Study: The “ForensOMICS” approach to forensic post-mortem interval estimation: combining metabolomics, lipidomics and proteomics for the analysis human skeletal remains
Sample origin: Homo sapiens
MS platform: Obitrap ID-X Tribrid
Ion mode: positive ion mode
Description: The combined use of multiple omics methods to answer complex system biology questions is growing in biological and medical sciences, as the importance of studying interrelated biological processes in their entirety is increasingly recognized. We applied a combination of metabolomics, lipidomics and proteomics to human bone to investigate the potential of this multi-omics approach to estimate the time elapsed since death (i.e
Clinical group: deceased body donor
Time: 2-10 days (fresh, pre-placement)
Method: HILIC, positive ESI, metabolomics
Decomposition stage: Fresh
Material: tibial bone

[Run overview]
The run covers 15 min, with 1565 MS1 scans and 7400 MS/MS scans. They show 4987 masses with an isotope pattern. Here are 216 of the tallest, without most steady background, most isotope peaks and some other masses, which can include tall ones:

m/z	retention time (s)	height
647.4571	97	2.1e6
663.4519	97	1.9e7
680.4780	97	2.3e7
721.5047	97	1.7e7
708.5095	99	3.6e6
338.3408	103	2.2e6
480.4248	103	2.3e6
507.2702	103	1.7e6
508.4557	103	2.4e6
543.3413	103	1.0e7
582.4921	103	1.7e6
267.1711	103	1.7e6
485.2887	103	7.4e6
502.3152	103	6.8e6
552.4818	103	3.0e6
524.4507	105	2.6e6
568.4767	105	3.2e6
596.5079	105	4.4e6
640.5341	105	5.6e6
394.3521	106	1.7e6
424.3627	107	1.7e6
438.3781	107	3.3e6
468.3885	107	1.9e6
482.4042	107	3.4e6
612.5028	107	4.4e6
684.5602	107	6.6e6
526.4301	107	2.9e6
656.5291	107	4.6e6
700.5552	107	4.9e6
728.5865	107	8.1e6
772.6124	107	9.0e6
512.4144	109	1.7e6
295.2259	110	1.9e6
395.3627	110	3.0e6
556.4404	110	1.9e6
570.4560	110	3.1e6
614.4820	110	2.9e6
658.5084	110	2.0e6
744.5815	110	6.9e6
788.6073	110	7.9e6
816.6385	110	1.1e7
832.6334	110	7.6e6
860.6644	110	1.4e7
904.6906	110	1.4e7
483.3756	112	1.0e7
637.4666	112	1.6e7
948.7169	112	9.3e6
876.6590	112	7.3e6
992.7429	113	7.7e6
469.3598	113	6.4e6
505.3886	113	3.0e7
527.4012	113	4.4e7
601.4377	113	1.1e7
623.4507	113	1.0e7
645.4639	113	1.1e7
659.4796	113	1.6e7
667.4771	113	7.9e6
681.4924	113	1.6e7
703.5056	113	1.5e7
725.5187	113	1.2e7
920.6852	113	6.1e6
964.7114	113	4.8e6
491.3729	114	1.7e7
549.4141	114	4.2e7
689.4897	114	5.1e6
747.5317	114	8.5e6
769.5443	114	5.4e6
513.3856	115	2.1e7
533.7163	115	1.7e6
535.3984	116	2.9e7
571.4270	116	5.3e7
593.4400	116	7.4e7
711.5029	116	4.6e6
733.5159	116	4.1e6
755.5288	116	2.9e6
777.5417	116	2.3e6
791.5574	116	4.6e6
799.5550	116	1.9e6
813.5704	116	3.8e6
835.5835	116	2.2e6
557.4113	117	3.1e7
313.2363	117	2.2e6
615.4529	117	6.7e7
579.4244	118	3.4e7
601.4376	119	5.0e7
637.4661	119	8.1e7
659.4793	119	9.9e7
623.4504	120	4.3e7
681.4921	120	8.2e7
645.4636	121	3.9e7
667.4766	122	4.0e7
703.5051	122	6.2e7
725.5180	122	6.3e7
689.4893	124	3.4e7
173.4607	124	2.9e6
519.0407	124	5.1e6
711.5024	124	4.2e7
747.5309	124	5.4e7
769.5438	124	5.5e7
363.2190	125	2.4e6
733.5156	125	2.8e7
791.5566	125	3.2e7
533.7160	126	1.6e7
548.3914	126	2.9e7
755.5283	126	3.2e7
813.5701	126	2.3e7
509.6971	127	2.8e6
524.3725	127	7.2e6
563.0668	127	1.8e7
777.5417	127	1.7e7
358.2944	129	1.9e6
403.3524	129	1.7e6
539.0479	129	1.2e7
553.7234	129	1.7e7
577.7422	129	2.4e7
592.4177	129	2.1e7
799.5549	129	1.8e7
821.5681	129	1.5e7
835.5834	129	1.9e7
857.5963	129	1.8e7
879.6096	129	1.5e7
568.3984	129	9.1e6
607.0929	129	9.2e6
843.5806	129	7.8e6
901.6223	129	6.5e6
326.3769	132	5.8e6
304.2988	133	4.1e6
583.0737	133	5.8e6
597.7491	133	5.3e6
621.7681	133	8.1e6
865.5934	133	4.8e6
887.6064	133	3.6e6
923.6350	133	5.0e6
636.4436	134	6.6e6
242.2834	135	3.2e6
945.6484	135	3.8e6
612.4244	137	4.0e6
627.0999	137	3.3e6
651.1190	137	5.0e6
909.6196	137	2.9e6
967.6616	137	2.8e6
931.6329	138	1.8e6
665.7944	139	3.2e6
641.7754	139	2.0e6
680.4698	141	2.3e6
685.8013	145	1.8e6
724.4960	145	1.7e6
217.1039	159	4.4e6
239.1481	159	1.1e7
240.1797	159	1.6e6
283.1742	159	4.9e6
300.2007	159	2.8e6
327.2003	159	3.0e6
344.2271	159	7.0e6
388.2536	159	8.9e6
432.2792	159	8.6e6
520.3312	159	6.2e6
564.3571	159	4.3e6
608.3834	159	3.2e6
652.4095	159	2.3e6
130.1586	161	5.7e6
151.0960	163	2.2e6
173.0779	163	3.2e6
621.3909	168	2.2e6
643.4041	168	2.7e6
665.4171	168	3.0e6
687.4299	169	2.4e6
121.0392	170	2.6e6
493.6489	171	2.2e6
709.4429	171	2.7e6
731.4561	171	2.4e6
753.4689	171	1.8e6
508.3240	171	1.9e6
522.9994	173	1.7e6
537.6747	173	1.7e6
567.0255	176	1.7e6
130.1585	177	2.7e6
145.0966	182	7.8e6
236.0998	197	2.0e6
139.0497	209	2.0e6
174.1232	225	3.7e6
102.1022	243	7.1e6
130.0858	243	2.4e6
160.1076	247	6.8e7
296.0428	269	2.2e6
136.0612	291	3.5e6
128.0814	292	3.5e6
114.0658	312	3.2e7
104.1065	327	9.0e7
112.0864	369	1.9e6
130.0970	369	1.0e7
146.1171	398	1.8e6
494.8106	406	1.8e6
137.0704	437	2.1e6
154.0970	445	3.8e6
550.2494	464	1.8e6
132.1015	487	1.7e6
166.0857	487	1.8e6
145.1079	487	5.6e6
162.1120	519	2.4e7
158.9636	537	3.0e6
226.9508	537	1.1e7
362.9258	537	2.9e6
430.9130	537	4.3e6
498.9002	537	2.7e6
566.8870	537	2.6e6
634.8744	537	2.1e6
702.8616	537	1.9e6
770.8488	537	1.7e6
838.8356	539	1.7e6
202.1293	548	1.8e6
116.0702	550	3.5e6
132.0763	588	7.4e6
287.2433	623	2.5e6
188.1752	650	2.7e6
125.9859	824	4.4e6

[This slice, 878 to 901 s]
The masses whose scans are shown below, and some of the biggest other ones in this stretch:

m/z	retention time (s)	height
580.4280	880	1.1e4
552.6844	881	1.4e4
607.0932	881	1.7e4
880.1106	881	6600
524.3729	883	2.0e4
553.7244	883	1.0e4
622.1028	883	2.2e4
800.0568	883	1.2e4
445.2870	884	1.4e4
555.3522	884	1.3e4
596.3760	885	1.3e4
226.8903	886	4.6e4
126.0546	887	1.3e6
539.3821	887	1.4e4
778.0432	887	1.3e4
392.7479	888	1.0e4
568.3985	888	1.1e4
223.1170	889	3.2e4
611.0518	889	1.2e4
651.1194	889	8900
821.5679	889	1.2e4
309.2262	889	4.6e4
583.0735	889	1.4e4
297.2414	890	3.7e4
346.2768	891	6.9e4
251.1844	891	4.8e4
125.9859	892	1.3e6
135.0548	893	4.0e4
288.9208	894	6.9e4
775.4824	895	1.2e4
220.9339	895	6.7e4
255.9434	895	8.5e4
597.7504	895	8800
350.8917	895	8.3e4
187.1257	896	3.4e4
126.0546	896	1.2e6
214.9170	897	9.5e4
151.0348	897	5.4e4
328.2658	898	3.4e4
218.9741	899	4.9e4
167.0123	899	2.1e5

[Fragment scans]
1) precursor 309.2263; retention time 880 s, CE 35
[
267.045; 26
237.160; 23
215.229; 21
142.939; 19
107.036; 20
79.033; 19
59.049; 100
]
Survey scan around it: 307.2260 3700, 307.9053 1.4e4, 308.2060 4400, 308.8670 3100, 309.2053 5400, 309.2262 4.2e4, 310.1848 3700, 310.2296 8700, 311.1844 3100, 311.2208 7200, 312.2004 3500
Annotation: Ion formula C15H33O6+; adduct and structure open. A better scan would help confirm this. Some main peaks are unassigned, so the spectrum may be mixed.

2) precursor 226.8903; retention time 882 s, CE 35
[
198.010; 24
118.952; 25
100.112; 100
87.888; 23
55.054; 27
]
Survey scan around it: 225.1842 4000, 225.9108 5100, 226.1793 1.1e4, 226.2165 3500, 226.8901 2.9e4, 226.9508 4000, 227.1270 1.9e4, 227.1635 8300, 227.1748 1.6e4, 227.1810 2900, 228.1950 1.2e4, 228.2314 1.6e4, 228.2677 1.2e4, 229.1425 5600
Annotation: Unknown. The spectrum may be mixed.

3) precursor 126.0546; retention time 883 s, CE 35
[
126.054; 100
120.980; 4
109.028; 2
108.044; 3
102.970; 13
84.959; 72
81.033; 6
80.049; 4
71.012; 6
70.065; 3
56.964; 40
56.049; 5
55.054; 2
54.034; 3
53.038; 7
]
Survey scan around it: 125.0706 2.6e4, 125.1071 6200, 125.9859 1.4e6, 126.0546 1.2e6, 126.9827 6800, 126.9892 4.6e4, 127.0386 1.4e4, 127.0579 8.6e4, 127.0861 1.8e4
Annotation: Ion formula C6H8NO2+; adduct and structure open. Some main peaks are unassigned, so the spectrum may be mixed. The spectrum may be mixed.

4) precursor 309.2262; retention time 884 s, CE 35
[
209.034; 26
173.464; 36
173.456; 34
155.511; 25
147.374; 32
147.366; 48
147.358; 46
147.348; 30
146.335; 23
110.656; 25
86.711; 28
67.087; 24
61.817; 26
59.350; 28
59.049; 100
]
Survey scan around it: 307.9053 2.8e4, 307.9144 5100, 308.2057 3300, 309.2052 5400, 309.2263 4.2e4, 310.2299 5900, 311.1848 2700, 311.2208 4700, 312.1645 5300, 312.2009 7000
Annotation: [M+H]+ of C15H32O6; best candidate, uncertain: PPG (5), CC(O)COC(C)COC(C)COC(C)COC(C)CO. Some main peaks are unassigned, so the spectrum may be mixed.

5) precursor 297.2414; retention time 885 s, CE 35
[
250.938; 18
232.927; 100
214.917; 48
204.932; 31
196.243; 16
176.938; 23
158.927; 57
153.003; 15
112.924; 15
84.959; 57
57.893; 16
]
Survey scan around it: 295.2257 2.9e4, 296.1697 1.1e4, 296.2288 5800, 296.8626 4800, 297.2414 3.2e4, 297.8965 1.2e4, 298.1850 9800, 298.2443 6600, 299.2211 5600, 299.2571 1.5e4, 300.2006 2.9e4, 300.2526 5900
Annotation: Likely inorganic or metal-containing ion. Confidence 0.80.

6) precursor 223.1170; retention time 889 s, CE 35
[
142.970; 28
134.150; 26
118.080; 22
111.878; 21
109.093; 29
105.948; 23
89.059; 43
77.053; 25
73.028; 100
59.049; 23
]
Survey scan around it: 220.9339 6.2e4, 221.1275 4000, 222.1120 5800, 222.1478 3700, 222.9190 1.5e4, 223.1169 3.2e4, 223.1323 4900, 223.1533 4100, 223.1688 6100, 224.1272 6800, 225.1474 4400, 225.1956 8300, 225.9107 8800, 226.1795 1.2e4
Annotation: Tentative composition C9H19O6+. Some main peaks are unassigned, so the spectrum may be mixed.

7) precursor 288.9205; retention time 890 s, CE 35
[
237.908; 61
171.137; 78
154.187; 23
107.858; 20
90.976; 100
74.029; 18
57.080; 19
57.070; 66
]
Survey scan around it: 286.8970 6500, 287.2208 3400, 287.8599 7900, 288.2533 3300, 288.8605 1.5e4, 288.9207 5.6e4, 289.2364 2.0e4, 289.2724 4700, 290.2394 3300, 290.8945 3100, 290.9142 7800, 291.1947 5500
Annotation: No annotation.

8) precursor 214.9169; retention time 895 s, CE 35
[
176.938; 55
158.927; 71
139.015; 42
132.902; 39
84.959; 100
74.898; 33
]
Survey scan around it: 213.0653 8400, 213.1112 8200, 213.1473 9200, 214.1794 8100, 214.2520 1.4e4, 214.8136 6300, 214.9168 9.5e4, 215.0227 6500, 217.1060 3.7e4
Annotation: Likely inorganic or metal-containing ion. Confidence 0.80.

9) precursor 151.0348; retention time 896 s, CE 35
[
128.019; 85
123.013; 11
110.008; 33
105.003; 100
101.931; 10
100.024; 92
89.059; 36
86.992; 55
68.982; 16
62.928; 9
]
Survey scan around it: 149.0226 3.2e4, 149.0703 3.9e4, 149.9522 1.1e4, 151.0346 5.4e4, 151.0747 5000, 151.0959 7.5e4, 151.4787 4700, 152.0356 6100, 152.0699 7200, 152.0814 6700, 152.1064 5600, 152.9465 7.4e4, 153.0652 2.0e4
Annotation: Likely magnesium adduct ion: MgC5H7N2O2+. Confidence 0.79. The spectrum may be mixed.

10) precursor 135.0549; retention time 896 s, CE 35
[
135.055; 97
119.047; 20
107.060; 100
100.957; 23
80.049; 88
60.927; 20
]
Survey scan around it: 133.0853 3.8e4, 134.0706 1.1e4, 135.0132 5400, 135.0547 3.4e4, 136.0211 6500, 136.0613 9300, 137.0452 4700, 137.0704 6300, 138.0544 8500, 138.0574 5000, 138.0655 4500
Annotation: Ion C7H7N2O+, likely [M+H]+ of C7H6N2O; structure open. Confidence 0.71.
Chance of each structure for C7H6N2O [M+H]+: 3-(5-methyl-1H-imidazol-4-yl)prop-2-ynal, Cc1[nH]cnc1C#CC=O 28%; 3-(1-methylimidazol-4-yl)prop-2-ynal, Cn1cnc(C#CC=O)c1 7%; 1,4-dihydropyrrolo[3,2-b]pyrrole-5-carbaldehyde, O=Cc1cc2[nH]ccc2[nH]1 7%; not listed 58%
Assigned peaks: m/z 80.049 C5H6N+ (loss of C2HNO); m/z 107.060 C6H7N2+ (loss of CO); m/z 135.055 C7H7N2O+ precursor

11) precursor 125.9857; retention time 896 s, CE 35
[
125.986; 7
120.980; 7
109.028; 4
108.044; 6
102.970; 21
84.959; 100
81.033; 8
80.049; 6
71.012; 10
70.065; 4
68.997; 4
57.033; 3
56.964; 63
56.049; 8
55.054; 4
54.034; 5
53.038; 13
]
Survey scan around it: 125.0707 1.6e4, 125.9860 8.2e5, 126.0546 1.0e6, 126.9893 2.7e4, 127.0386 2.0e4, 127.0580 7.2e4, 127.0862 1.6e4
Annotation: Likely calcium adduct ion: CaC3H4NO2+. Confidence 0.65. The spectrum may be mixed.

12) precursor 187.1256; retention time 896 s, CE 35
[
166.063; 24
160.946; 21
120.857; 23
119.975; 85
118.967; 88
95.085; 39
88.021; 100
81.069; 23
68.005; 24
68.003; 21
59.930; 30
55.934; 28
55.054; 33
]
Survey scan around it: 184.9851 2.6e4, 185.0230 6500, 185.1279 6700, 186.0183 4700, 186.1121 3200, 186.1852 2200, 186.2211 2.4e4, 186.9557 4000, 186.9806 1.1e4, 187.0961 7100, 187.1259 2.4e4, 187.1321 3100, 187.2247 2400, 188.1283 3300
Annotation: Ion formula C9H19N2S+; adduct and structure open. A better scan would help confirm this. Some main peaks are unassigned, so the spectrum may be mixed. The spectrum may be mixed.

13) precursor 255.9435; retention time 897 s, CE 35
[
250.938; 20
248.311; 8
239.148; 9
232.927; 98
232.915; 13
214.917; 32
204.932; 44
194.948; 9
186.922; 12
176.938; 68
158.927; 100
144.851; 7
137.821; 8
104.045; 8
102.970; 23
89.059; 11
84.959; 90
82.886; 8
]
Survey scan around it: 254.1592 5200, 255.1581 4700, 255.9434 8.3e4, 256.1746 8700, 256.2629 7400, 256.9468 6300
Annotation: Likely inorganic or metal-containing ion. Confidence 0.80.

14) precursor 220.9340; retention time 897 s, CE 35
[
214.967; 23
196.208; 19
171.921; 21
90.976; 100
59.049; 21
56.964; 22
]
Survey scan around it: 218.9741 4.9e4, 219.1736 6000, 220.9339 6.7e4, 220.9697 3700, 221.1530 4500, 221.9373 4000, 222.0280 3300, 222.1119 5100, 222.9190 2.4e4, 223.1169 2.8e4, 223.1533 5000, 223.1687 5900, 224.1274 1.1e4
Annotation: Likely inorganic or metal-containing ion. Confidence 0.65.

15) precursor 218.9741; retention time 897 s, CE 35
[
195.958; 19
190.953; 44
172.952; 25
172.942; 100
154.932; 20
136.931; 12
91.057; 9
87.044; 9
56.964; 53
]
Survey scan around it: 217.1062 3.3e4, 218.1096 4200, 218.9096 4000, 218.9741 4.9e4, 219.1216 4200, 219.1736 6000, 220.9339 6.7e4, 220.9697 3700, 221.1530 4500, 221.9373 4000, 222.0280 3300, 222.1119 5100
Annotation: Likely inorganic or metal-containing ion. Confidence 0.80.

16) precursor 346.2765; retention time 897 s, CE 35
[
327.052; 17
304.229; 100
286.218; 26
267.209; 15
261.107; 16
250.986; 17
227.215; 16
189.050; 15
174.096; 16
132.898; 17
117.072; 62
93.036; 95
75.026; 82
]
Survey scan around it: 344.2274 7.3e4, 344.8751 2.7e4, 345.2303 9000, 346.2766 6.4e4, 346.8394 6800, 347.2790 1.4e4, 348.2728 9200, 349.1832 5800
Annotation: Losses from the precursor: C3H6 to 304.229. Candidate ion formulas, none certain: C19H40NO2S+ 0.32.

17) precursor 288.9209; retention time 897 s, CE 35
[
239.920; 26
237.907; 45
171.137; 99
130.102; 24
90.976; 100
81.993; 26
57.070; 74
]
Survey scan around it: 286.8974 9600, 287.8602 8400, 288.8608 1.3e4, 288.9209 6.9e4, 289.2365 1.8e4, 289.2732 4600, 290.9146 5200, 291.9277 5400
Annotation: Unknown.

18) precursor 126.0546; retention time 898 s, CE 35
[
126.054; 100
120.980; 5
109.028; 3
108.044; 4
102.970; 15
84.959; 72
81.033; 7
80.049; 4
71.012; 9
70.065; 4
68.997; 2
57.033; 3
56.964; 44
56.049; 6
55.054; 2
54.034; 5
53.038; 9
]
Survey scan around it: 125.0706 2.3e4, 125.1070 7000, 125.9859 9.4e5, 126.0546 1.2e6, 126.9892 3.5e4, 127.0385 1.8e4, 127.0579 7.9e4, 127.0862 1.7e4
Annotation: Ion formula C6H8NO2+; adduct and structure open. Some main peaks are unassigned, so the spectrum may be mixed.

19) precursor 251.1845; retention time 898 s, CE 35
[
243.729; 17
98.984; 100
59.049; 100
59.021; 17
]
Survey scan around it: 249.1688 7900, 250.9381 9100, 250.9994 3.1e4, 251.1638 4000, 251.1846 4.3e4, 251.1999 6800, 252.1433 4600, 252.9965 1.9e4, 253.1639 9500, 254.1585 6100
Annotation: Ion formula C12H27O5+; adduct and structure open. A better scan would help confirm this. Some main peaks are unassigned, so the spectrum may be mixed. The spectrum may be mixed.

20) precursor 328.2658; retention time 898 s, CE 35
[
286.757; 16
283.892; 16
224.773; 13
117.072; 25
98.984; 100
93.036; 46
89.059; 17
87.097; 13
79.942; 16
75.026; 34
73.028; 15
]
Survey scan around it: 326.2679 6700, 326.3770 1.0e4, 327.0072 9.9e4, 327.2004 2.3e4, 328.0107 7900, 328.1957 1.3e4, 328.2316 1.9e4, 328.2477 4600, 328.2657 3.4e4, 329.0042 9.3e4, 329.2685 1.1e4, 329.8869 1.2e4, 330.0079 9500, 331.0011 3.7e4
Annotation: Unassigned. The spectrum may be mixed.

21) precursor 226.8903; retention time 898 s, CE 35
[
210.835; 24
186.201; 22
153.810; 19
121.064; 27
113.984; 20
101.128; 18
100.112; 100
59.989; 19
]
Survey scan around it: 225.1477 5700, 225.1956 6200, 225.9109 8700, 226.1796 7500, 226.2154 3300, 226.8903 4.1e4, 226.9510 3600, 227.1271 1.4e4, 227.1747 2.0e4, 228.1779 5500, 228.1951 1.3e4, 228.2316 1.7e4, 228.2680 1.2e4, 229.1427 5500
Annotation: Not annotated.

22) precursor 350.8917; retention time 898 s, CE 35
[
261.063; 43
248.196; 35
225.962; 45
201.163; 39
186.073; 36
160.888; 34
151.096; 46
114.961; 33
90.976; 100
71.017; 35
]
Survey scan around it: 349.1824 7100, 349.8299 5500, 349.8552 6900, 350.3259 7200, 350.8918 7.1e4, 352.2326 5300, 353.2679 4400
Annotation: Likely inorganic or metal-containing ion. A better scan would help confirm this. Confidence 0.78.

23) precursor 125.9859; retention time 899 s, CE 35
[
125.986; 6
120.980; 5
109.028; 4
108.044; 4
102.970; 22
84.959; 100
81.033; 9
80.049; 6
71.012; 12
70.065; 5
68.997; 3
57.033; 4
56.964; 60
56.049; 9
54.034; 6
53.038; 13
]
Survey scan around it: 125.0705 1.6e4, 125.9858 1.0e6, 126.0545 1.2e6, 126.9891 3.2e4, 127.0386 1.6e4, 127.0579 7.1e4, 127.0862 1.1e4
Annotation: Likely calcium adduct ion: CaC3H4NO2+. Confidence 0.65. The spectrum may be mixed.

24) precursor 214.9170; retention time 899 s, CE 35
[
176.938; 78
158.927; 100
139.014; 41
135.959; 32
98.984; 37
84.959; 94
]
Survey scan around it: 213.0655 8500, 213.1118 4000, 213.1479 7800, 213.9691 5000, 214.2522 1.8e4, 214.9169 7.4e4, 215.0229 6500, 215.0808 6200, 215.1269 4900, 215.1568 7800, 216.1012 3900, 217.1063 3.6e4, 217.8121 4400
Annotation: Likely inorganic or metal-containing ion. Confidence 0.80.

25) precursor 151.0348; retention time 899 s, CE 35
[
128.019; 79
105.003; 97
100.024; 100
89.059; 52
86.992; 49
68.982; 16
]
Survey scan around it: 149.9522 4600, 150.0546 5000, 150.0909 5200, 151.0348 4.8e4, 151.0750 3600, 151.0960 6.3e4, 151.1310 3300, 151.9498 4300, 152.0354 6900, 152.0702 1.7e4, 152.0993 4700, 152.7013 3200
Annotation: Likely magnesium adduct ion: MgC5H7N2O2+. Confidence 0.60. The spectrum may be mixed.

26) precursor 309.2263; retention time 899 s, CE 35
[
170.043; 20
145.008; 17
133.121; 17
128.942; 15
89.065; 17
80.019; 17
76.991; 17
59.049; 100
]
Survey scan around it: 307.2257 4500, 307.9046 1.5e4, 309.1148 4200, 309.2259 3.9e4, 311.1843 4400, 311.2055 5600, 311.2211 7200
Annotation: [M+H]+ of C15H32O6; best candidate, uncertain: PPG (5), CC(O)COC(C)COC(C)COC(C)COC(C)CO. Confidence 0.57.
Chance of each structure for C15H32O6 [M+H]+: PPG (5), CC(O)COC(C)COC(C)COC(C)COC(C)CO 57%; not listed 43%
Assigned peaks: m/z 59.049 C3H7O+; m/z 133.121 C7H17O2+ (loss of C8H16O4)

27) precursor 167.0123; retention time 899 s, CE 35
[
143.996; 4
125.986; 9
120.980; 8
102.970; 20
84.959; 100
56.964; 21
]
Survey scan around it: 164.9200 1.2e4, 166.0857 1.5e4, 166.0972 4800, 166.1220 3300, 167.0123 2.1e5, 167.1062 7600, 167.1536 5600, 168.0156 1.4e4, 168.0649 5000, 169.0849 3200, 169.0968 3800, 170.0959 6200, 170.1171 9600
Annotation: Likely inorganic or metal-containing ion. Confidence 0.80.

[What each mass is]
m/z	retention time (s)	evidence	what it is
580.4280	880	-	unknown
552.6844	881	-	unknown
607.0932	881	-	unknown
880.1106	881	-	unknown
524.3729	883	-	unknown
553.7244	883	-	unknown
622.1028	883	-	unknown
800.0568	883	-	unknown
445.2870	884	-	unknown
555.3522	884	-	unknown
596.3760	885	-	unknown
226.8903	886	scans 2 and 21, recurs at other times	unknown (perhaps background, or a peak's tail)
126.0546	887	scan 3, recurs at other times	probably C6H8NO2+ (the spectrum may be mixed) (perhaps background, or a peak's tail)
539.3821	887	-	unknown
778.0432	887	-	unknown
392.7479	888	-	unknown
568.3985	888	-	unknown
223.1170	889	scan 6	tentatively C9H19O6+ (the spectrum may be mixed)
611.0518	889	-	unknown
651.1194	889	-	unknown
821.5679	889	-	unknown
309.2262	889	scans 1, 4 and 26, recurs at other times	tentatively PPG (5), C15H32O6 [M+H]+ (the spectrum may be mixed), usually a lab contaminant (perhaps background, or a peak's tail)
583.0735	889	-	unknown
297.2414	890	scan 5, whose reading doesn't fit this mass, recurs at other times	unknown (perhaps background, or a peak's tail)
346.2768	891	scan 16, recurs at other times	unknown (perhaps background, or a peak's tail)
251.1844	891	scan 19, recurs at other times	probably C12H27O5+ (the spectrum may be mixed) (perhaps background, or a peak's tail)
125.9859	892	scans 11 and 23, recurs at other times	probably a calcium adduct ion (perhaps background, or a peak's tail)
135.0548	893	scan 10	probably C7H6N2O [M+H]+
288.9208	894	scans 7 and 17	unknown
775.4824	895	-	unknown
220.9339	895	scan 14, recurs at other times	probably an inorganic or metal-containing ion (perhaps background, or a peak's tail)
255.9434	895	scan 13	probably an inorganic or metal-containing ion
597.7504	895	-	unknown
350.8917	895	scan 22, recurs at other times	probably an inorganic or metal-containing ion (perhaps background, or a peak's tail)
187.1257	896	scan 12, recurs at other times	probably C9H19N2S+ (the spectrum may be mixed) (perhaps background, or a peak's tail)
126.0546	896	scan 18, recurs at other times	probably C6H8NO2+ (the spectrum may be mixed) (perhaps background, or a peak's tail)
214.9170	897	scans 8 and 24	probably an inorganic or metal-containing ion
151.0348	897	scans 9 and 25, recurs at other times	probably a magnesium adduct ion (perhaps background, or a peak's tail)
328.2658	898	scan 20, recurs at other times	unknown (perhaps background, or a peak's tail)
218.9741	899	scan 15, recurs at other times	probably an inorganic or metal-containing ion (perhaps background, or a peak's tail)
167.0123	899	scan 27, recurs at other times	probably an inorganic or metal-containing ion (perhaps background, or a peak's tail)